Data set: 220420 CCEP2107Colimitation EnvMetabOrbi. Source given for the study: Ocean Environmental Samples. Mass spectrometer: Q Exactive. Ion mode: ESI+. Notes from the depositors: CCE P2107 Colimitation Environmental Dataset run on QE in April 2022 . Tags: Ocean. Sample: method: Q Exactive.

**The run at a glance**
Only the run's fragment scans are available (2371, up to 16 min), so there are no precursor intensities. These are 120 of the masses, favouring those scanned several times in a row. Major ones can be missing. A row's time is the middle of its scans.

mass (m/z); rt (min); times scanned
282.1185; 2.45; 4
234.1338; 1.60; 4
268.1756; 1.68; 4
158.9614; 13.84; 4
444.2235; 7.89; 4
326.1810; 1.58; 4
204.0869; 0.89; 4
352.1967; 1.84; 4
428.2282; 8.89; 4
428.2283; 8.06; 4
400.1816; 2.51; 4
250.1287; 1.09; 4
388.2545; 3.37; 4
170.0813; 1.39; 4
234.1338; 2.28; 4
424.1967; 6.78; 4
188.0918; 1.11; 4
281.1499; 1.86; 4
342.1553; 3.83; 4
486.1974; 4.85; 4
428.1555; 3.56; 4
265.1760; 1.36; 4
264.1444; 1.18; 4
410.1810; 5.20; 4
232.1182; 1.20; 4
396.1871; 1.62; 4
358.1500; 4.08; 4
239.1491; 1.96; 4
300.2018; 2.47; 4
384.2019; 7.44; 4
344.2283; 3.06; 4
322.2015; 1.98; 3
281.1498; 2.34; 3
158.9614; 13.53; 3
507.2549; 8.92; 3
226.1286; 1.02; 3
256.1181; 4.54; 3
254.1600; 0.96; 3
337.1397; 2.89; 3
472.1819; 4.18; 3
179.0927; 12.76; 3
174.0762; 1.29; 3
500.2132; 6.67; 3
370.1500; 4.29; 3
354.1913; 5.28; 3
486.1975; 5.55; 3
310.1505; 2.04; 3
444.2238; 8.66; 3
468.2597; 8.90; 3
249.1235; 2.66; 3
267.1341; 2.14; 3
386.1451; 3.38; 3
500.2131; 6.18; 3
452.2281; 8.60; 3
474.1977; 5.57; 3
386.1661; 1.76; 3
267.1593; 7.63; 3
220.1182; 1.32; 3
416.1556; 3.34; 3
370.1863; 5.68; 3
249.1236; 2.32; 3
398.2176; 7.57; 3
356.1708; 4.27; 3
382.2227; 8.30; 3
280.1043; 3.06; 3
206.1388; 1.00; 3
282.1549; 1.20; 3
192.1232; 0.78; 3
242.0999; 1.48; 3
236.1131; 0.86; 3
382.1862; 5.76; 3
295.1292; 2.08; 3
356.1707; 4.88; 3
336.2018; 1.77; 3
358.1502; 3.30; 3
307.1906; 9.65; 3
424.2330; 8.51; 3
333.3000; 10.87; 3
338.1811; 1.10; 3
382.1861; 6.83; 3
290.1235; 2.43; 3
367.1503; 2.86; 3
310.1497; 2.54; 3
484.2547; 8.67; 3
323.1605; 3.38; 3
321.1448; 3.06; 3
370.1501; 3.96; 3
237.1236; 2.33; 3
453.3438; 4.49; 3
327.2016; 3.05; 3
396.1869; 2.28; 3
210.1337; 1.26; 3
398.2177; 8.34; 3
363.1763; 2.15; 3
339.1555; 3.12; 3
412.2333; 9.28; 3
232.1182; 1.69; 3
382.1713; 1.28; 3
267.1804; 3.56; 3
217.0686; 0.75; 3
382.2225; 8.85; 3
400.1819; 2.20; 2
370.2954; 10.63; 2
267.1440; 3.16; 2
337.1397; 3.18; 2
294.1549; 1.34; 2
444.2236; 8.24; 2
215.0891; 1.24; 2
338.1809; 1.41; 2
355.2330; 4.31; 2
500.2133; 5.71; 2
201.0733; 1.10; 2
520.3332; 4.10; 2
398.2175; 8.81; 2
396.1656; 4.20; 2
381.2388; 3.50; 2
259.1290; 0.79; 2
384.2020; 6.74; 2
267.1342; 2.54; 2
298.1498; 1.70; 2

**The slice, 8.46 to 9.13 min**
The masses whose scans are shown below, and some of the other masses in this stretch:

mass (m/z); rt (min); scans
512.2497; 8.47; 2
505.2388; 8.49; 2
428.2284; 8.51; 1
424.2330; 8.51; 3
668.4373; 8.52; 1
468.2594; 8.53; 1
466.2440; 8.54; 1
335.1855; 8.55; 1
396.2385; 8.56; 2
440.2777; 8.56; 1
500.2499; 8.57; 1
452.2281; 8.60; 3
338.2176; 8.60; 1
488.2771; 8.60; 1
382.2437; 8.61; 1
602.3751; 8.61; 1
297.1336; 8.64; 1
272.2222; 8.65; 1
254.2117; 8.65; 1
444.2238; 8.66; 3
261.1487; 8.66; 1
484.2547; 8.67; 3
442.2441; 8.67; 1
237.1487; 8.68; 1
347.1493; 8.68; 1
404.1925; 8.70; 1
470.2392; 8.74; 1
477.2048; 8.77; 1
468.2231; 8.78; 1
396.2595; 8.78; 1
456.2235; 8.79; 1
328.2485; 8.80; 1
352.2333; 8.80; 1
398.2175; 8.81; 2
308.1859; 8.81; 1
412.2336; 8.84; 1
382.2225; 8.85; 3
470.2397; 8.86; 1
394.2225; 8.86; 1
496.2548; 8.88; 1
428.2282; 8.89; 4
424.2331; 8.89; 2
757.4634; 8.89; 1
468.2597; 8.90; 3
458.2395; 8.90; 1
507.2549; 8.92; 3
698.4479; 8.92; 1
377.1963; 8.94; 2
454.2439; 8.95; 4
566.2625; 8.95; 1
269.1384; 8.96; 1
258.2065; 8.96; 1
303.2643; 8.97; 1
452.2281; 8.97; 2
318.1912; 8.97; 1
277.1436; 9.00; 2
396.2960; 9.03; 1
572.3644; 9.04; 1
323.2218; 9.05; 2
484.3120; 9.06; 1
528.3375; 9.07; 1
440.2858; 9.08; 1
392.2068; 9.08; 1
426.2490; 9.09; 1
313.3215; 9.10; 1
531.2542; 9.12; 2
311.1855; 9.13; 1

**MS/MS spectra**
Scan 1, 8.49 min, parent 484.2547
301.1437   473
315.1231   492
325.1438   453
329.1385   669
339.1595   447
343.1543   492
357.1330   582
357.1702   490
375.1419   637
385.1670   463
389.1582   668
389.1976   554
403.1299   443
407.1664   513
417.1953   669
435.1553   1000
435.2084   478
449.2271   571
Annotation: Composition C24H38NO9+; not identified further. A better scan would help confirm this. Much of the strong signal is not assigned to this ion.

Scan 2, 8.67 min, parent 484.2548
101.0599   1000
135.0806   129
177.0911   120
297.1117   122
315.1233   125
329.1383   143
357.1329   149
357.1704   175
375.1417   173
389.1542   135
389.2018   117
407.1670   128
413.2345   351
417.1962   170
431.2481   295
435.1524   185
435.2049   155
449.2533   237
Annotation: Composition C24H38NO9+; not identified further. A better scan would help confirm this.

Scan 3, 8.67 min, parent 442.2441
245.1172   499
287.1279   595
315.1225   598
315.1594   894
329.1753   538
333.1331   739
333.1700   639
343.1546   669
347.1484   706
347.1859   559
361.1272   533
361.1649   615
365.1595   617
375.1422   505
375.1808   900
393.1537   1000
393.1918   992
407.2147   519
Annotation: C22H36NO8+; most likely C22H32O8 as [M+NH4]+. No structure assigned.

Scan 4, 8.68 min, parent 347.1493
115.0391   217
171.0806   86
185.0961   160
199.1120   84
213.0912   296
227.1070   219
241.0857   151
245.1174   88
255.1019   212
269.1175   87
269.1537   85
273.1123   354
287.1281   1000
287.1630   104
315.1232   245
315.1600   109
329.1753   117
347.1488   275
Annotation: Ion formula probably C19H23O6+. Confidence 0.75.
Peak formulas, by exact mass:
- m/z 115.0391 C5H7O3+
- m/z 171.0806 C12H11O+
- m/z 185.0961 C13H13O+
- m/z 199.1120 C14H15O+
- m/z 213.0912 C14H13O2+
- m/z 227.1070 C15H15O2+
- m/z 241.0857 C15H13O3+
- m/z 245.1174 C15H17O3+
- m/z 255.1019 C16H15O3+
- m/z 269.1175 C17H17O3+
- m/z 269.1537 C18H21O2+
- m/z 273.1123 C16H17O4+
- m/z 287.1281 C17H19O4+
- m/z 315.1232 C18H19O5+
- m/z 347.1488 C19H23O6+ precursor

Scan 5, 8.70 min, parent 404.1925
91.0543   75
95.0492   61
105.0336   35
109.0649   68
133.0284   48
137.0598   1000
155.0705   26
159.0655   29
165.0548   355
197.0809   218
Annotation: Ion formula probably C18H30NO9+. Confidence 0.56.
Peak formulas, by exact mass:
- m/z 91.0543 C7H7+
- m/z 95.0492 C6H7O+
- m/z 109.0649 C7H9O+
- m/z 133.0284 C8H5O2+
- m/z 137.0598 C8H9O2+
- m/z 165.0548 C9H9O3+
- m/z 197.0809 C10H13O4+

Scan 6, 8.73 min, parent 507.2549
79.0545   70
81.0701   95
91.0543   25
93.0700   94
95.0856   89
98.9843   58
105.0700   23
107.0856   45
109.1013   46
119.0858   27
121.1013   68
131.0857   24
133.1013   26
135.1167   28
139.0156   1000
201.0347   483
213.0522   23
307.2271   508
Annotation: Fragments with one fitting formula: 121.1013 C9H13+, 95.0856 C7H11+, 93.0700 C7H9+, 81.0701 C6H9+, 79.0545 C6H7+.

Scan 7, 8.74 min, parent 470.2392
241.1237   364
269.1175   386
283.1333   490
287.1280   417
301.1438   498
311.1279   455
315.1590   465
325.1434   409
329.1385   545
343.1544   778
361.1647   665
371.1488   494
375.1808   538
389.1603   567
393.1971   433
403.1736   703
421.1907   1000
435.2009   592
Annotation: C23H36NO9+; most likely C23H32O9 as [M+NH4]+. No structure assigned. Confidence 0.94.
Peak formulas, by exact mass:
- m/z 325.1434 C20H21O4+
- m/z 343.1544 C20H23O5+
- m/z 361.1647 C20H25O6+
- m/z 371.1488 C21H23O6+
- m/z 375.1808 C21H27O6+
- m/z 389.1603 C21H25O7+
- m/z 435.2009 C23H31O8+

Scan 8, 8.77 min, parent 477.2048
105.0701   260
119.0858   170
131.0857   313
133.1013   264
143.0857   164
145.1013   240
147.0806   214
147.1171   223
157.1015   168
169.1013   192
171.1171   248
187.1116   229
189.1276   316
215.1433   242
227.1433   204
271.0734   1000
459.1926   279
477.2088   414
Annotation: Ranked ion formulas (unconfirmed): C25H34O7P+ 0.46. Fragments with one fitting formula: 171.1171 C13H15+, 169.1013 C13H13+, 157.1015 C12H13+, 147.1171 C11H15+, 145.1013 C11H13+, 143.0857 C11H11+, 133.1013 C10H13+, 131.0857 C10H11+, 119.0858 C9H11+, 105.0701 C8H9+.

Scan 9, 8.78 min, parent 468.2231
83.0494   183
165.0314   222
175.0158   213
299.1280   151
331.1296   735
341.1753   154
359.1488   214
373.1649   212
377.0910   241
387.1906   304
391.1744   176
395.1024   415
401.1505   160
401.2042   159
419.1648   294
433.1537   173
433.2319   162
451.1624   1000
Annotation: C23H34NO9+; most likely C23H30O9 as [M+NH4]+. No structure assigned. Much of the strong signal is not assigned to this ion.

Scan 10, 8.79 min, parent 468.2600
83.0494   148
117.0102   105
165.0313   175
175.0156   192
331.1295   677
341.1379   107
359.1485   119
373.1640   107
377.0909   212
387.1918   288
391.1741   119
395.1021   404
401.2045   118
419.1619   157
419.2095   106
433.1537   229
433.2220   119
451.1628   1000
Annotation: C24H38NO8+; most likely C24H34O8 as [M+NH4]+. No structure assigned. Much of the strong signal is not assigned to this ion.

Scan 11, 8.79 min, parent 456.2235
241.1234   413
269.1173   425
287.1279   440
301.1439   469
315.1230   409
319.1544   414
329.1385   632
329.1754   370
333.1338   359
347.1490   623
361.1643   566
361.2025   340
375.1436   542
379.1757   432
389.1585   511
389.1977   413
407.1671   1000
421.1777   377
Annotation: C22H34NO9+; most likely C22H30O9 as [M+NH4]+. No structure assigned. Confidence 0.97.
Peak formulas, by exact mass:
- m/z 241.1234 C16H17O2+
- m/z 319.1544 C18H23O5+
- m/z 329.1385 C19H21O5+
- m/z 329.1754 C20H25O4+
- m/z 347.1490 C19H23O6+
- m/z 361.1643 C20H25O6+
- m/z 375.1436 C20H23O7+
- m/z 379.1757 C20H27O7+

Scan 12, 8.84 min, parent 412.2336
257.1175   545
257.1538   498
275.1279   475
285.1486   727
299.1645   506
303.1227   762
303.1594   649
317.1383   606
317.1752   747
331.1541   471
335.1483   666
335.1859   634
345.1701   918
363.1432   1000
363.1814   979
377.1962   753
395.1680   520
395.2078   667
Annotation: C21H34NO7+; most likely C21H30O7 as [M+NH4]+. No structure assigned. Confidence 0.95.
Peak formulas, by exact mass:
- m/z 285.1486 C18H21O3+
- m/z 299.1645 C19H23O3+
- m/z 303.1594 C18H23O4+
- m/z 317.1383 C18H21O5+
- m/z 317.1752 C19H25O4+
- m/z 331.1541 C19H23O5+
- m/z 335.1483 C18H23O6+
- m/z 335.1859 C19H27O5+
- m/z 345.1701 C20H25O5+
- m/z 363.1814 C20H27O6+
- m/z 377.1962 C21H29O6+
- m/z 395.2078 C21H31O7+

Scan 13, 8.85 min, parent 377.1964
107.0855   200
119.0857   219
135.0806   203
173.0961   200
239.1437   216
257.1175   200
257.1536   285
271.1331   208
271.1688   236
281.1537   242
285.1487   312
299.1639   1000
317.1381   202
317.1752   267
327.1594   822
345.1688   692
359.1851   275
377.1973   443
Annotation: C21H29O6+; most likely C21H28O6 as [M+H]+. No structure assigned. Confidence 0.87.
Peak formulas, by exact mass:
- m/z 107.0855 C8H11+
- m/z 119.0857 C9H11+
- m/z 135.0806 C9H11O+
- m/z 173.0961 C12H13O+
- m/z 239.1437 C17H19O+
- m/z 257.1175 C16H17O3+
- m/z 257.1536 C17H21O2+
- m/z 271.1331 C17H19O3+
- m/z 271.1688 C18H23O2+
- m/z 281.1537 C19H21O2+
- m/z 285.1487 C18H21O3+
- m/z 299.1639 C19H23O3+
- m/z 317.1381 C18H21O5+
- m/z 317.1752 C19H25O4+
- m/z 327.1594 C20H23O4+
- m/z 359.1851 C21H27O5+
- m/z 377.1973 C21H29O6+ precursor

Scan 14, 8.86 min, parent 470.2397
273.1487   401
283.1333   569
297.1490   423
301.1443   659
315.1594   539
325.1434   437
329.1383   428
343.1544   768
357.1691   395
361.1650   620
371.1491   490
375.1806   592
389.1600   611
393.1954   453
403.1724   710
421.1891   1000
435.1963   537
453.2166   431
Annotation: C23H36NO9+; most likely C23H32O9 as [M+NH4]+. No structure assigned. Confidence 0.94.
Peak formulas, by exact mass:
- m/z 273.1487 C17H21O3+
- m/z 325.1434 C20H21O4+
- m/z 343.1544 C20H23O5+
- m/z 357.1691 C21H25O5+
- m/z 361.1650 C20H25O6+
- m/z 371.1491 C21H23O6+
- m/z 375.1806 C21H27O6+
- m/z 389.1600 C21H25O7+

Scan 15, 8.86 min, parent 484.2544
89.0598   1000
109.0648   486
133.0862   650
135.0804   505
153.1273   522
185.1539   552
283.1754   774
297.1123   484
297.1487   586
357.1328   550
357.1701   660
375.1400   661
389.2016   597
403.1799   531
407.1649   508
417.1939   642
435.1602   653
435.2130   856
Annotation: Ion formula probably C24H38NO9+.

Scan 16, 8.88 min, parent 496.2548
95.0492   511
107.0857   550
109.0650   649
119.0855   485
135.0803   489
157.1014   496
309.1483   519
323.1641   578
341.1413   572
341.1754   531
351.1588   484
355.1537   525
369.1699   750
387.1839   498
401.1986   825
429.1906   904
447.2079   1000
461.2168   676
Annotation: C25H38NO9+; most likely C25H34O9 as [M+NH4]+. No structure assigned. Confidence 0.97.
Peak formulas, by exact mass:
- m/z 95.0492 C6H7O+
- m/z 107.0857 C8H11+
- m/z 109.0650 C7H9O+
- m/z 119.0855 C9H11+
- m/z 135.0803 C9H11O+
- m/z 157.1014 C12H13+
- m/z 351.1588 C22H23O4+
- m/z 369.1699 C22H25O5+
- m/z 429.1906 C24H29O7+
- m/z 461.2168 C25H33O8+

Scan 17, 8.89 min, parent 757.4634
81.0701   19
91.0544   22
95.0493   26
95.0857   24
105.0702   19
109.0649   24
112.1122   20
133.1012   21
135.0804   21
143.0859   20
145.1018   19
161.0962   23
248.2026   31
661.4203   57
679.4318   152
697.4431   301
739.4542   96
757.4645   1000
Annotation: C42H65N2O10+; most likely C42H64N2O10 as [M+H]+. No structure assigned. Confidence 0.73.
Peak formulas, by exact mass:
- m/z 81.0701 C6H9+
- m/z 91.0544 C7H7+
- m/z 95.0493 C6H7O+
- m/z 95.0857 C7H11+
- m/z 105.0702 C8H9+
- m/z 109.0649 C7H9O+
- m/z 112.1122 C7H14N+
- m/z 133.1012 C10H13+
- m/z 135.0804 C9H11O+
- m/z 143.0859 C11H11+
- m/z 145.1018 C11H13+
- m/z 161.0962 C11H13O+
- m/z 661.4203 C40H57N2O6+
- m/z 679.4318 C40H59N2O7+
- m/z 697.4431 C40H61N2O8+
- m/z 739.4542 C42H63N2O9+
- m/z 757.4645 C42H65N2O10+ precursor

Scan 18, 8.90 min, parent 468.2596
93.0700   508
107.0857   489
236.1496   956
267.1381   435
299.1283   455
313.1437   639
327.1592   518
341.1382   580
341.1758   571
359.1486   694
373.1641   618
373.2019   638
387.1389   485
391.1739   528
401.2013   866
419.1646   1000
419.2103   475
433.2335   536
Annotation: Ion formula probably C24H38NO8+.

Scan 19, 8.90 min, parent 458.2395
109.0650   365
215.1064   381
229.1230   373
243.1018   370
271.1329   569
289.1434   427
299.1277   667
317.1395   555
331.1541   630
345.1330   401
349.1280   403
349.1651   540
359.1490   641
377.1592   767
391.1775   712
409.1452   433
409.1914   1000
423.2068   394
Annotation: C22H36NO9+; most likely C22H32O9 as [M+NH4]+. No structure assigned. Confidence 0.88.
Peak formulas, by exact mass:
- m/z 109.0650 C7H9O+
- m/z 215.1064 C14H15O2+
- m/z 229.1230 C15H17O2+
- m/z 243.1018 C15H15O3+
- m/z 331.1541 C19H23O5+
- m/z 345.1330 C19H21O6+
- m/z 349.1651 C19H25O6+
- m/z 359.1490 C20H23O6+
- m/z 377.1592 C20H25O7+

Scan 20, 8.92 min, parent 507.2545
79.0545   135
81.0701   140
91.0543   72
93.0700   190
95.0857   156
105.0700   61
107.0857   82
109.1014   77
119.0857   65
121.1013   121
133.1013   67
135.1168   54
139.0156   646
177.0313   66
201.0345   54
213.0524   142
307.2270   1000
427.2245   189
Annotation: Fragments with one fitting formula: 135.1168 C10H15+, 133.1013 C10H13+, 121.1013 C9H13+, 119.0857 C9H11+, 109.1014 C8H13+, 107.0857 C8H11+, 105.0700 C8H9+, 95.0857 C7H11+, 93.0700 C7H9+, 91.0543 C7H7+, 81.0701 C6H9+, 79.0545 C6H7+.

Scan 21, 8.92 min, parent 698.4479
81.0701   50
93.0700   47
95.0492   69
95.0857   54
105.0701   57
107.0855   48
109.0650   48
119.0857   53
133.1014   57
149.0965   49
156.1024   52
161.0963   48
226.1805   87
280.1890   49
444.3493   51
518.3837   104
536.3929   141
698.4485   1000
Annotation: Ion formula probably C37H64NO11+. Confidence 0.54.
Structure candidates for C37H60O11 [M+NH4]+, most likely first:
- CC(=O)OC(C1CC(C)C2C(O)(O1)C(O)C1(C)C3CCC4C(C)(C)C(OC5OCC(O)C(O)C5O)CCC45CC35CCC21C)C(C)(C)O: 0.13
- something else: 0.87
Peak formulas, by exact mass:
- m/z 81.0701 C6H9+
- m/z 93.0700 C7H9+
- m/z 95.0492 C6H7O+
- m/z 95.0857 C7H11+
- m/z 105.0701 C8H9+
- m/z 107.0855 C8H11+
- m/z 109.0650 C7H9O+
- m/z 119.0857 C9H11+
- m/z 133.1014 C10H13+
- m/z 149.0965 C10H13O+
- m/z 156.1024 C8H14NO2+
- m/z 161.0963 C11H13O+
- m/z 226.1805 C13H24NO2+
- m/z 518.3837 C31H52NO5+
- m/z 698.4485 C37H64NO11+ precursor

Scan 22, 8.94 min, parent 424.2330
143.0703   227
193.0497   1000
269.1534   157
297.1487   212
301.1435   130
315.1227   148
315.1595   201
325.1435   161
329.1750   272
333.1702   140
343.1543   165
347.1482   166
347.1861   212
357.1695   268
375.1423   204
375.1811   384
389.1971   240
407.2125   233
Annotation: C22H34NO7+; most likely C22H30O7 as [M+NH4]+. No structure assigned. Confidence 0.84.
Peak formulas, by exact mass:
- m/z 143.0703 C7H11O3+
- m/z 193.0497 C10H9O4+
- m/z 297.1487 C19H21O3+
- m/z 315.1595 C19H23O4+
- m/z 325.1435 C20H21O4+
- m/z 329.1750 C20H25O4+
- m/z 333.1702 C19H25O5+
- m/z 343.1543 C20H23O5+
- m/z 347.1482 C19H23O6+
- m/z 347.1861 C20H27O5+
- m/z 357.1695 C21H25O5+
- m/z 375.1811 C21H27O6+
- m/z 389.1971 C22H29O6+

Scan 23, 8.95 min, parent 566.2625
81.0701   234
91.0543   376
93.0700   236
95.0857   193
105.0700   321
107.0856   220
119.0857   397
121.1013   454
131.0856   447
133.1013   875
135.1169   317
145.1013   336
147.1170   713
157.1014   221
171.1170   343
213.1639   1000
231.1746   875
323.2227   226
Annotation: A weak lead: SQMG 16:4, C25H40O11S, [M+NH4]+. Confidence 0.56.
Peak formulas, by exact mass:
- m/z 81.0701 C6H9+
- m/z 91.0543 C7H7+
- m/z 93.0700 C7H9+
- m/z 95.0857 C7H11+
- m/z 105.0700 C8H9+
- m/z 107.0856 C8H11+
- m/z 119.0857 C9H11+
- m/z 121.1013 C9H13+
- m/z 131.0856 C10H11+
- m/z 133.1013 C10H13+
- m/z 135.1169 C10H15+
- m/z 145.1013 C11H13+
- m/z 147.1170 C11H15+
- m/z 157.1014 C12H13+
- m/z 171.1170 C13H15+
- m/z 213.1639 C16H21+
- m/z 231.1746 C16H23O+
- m/z 323.2227 C19H31O4+

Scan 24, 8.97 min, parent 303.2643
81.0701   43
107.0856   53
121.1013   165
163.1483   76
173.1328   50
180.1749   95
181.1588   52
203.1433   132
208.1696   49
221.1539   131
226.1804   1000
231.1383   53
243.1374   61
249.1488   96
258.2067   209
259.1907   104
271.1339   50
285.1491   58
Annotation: Ion formula probably C16H35N2O3+. Confidence 0.60.
Peak formulas, by exact mass:
- m/z 81.0701 C6H9+
- m/z 107.0856 C8H11+
- m/z 121.1013 C9H13+
- m/z 163.1483 C12H19+
- m/z 208.1696 C13H22NO+
- m/z 226.1804 C13H24NO2+
- m/z 258.2067 C14H28NO3+

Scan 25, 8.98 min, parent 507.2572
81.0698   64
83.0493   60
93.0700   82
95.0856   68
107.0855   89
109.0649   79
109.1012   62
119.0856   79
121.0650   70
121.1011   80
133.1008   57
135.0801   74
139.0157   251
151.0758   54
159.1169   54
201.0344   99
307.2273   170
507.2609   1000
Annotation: Fragments with one fitting formula: 159.1169 C12H15+, 151.0758 C9H11O2+, 135.0801 C9H11O+, 121.1011 C9H13+, 121.0650 C8H9O+, 119.0856 C9H11+, 109.1012 C8H13+, 109.0649 C7H9O+, 107.0855 C8H11+, 95.0856 C7H11+, 93.0700 C7H9+, 83.0493 C5H7O+, 81.0698 C6H9+.

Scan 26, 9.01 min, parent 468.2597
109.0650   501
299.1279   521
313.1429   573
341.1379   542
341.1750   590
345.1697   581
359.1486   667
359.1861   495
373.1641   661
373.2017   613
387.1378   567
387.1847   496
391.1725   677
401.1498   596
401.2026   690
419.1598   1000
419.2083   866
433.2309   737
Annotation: C24H38NO8+; most likely C24H34O8 as [M+NH4]+. No structure assigned.

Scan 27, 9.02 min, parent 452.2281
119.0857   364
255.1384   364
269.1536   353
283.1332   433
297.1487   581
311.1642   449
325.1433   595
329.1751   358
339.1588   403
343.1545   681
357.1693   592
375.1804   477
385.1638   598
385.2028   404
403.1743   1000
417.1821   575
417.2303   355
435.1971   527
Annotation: C23H34NO8+; most likely C23H30O8 as [M+NH4]+. No structure assigned. Confidence 0.98. Class: Prenol lipids.
Peak formulas, by exact mass:
- m/z 119.0857 C9H11+
- m/z 255.1384 C17H19O2+
- m/z 269.1536 C18H21O2+
- m/z 311.1642 C20H23O3+
- m/z 325.1433 C20H21O4+
- m/z 329.1751 C20H25O4+
- m/z 339.1588 C21H23O4+
- m/z 343.1545 C20H23O5+
- m/z 357.1693 C21H25O5+
- m/z 375.1804 C21H27O6+
- m/z 385.1638 C22H25O6+

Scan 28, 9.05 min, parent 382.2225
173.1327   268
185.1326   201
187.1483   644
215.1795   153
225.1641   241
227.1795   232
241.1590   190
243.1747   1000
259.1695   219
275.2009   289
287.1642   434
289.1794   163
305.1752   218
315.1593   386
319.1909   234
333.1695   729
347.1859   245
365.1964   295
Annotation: C20H32NO6+; most likely C20H28O6 as [M+NH4]+. No structure assigned. Confidence 0.99.
Peak formulas, by exact mass:
- m/z 173.1327 C13H17+
- m/z 185.1326 C14H17+
- m/z 187.1483 C14H19+
- m/z 215.1795 C16H23+
- m/z 225.1641 C17H21+
- m/z 227.1795 C17H23+
- m/z 241.1590 C17H21O+
- m/z 243.1747 C17H23O+
- m/z 259.1695 C17H23O2+
- m/z 275.2009 C18H27O2+
- m/z 287.1642 C18H23O3+
- m/z 289.1794 C18H25O3+
- m/z 305.1752 C18H25O4+
- m/z 315.1593 C19H23O4+
- m/z 319.1909 C19H27O4+
- m/z 333.1695 C19H25O5+
- m/z 347.1859 C20H27O5+
- m/z 365.1964 C20H29O6+

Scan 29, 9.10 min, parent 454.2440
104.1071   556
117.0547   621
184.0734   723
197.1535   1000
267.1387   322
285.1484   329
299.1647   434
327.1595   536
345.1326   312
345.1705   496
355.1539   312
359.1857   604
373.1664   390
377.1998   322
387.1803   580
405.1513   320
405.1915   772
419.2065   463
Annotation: Losses from the precursor: H2O + NH3 to 419.2065. Fragments with one fitting formula: 117.0547 C5H9O3+, 104.1071 C5H14NO+.

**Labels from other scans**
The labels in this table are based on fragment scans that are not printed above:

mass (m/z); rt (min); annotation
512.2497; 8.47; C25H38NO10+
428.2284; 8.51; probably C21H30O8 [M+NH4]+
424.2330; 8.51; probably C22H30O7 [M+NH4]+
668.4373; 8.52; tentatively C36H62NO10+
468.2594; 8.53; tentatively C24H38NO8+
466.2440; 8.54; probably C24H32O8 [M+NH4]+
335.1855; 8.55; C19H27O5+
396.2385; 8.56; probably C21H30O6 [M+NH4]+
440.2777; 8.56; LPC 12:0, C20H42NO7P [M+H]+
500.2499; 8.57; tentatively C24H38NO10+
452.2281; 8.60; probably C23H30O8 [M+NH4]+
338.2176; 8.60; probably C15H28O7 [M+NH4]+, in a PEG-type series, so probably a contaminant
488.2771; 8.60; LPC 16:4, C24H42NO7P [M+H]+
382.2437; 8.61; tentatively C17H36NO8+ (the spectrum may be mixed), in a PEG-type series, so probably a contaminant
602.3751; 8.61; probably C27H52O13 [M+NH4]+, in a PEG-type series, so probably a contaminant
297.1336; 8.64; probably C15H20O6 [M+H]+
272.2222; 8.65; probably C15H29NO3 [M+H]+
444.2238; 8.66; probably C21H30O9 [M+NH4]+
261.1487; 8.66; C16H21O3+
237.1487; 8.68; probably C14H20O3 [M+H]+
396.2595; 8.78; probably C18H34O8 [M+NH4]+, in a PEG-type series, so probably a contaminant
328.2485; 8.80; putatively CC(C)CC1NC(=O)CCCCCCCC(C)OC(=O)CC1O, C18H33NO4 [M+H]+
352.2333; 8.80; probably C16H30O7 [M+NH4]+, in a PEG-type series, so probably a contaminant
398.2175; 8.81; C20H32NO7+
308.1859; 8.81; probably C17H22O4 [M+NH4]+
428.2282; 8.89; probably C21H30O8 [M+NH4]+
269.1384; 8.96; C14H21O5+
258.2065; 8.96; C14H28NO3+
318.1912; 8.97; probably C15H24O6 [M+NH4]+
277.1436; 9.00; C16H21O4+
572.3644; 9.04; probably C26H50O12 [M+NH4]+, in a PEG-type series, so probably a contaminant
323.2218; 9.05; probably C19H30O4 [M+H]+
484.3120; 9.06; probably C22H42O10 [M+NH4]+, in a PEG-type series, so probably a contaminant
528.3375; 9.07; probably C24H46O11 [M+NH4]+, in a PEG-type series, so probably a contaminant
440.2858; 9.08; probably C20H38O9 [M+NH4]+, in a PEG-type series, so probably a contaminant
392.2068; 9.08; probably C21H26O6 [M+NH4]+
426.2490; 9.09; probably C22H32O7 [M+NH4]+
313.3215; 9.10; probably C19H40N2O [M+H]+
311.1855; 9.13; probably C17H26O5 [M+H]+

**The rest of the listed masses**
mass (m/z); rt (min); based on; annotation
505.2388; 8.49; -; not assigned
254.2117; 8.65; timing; probably [M+H-H2O]+ of the molecule that gives 272.2222 (C15H29NO3)
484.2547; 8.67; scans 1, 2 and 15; probably C24H38NO9+ (the spectrum may be mixed)
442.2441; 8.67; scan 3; probably C22H32O8 [M+NH4]+
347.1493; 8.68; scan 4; tentatively C19H23O6+
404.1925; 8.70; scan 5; tentatively C18H30NO9+
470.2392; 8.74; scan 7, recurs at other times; probably C23H32O9 [M+NH4]+ (perhaps background, or a peak's tail)
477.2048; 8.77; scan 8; not assigned
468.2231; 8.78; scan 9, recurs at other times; probably C23H30O9 [M+NH4]+ (the spectrum may be mixed) (perhaps background, or a peak's tail)
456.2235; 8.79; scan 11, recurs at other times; probably C22H30O9 [M+NH4]+ (perhaps background, or a peak's tail)
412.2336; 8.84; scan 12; probably C21H30O7 [M+NH4]+
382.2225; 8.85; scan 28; probably C20H28O6 [M+NH4]+
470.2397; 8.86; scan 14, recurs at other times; probably C23H32O9 [M+NH4]+ (perhaps background, or a peak's tail)
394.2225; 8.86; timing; probably [M+NH4]+ of the molecule that gives 377.1963 (C21H28O6)
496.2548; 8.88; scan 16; probably C25H34O9 [M+NH4]+
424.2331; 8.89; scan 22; probably C22H30O7 [M+NH4]+
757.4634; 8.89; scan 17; probably C42H64N2O10 [M+H]+
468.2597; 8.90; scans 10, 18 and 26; probably C24H34O8 [M+NH4]+ (the spectrum may be mixed)
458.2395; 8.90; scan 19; probably C22H32O9 [M+NH4]+
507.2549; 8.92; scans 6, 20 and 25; not assigned
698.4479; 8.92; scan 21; tentatively C37H64NO11+
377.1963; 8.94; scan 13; probably C21H28O6 [M+H]+
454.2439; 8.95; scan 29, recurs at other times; not assigned (perhaps background, or a peak's tail)
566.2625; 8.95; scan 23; tentatively SQMG 16:4, C25H40O11S [M+NH4]+
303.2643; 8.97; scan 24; tentatively C16H35N2O3+
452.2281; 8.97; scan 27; probably C23H30O8 [M+NH4]+
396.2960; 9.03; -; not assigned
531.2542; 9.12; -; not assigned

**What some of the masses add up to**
- At 8.65 min, 2 masses probably come from one molecule, C15H29NO3: 272.2222 [M+H]+ and 254.2117 [M+H-H2O]+.
- At 8.94 min, 2 masses probably come from one molecule, C21H28O6: 377.1963 [M+H]+ and 394.2225 [M+NH4]+.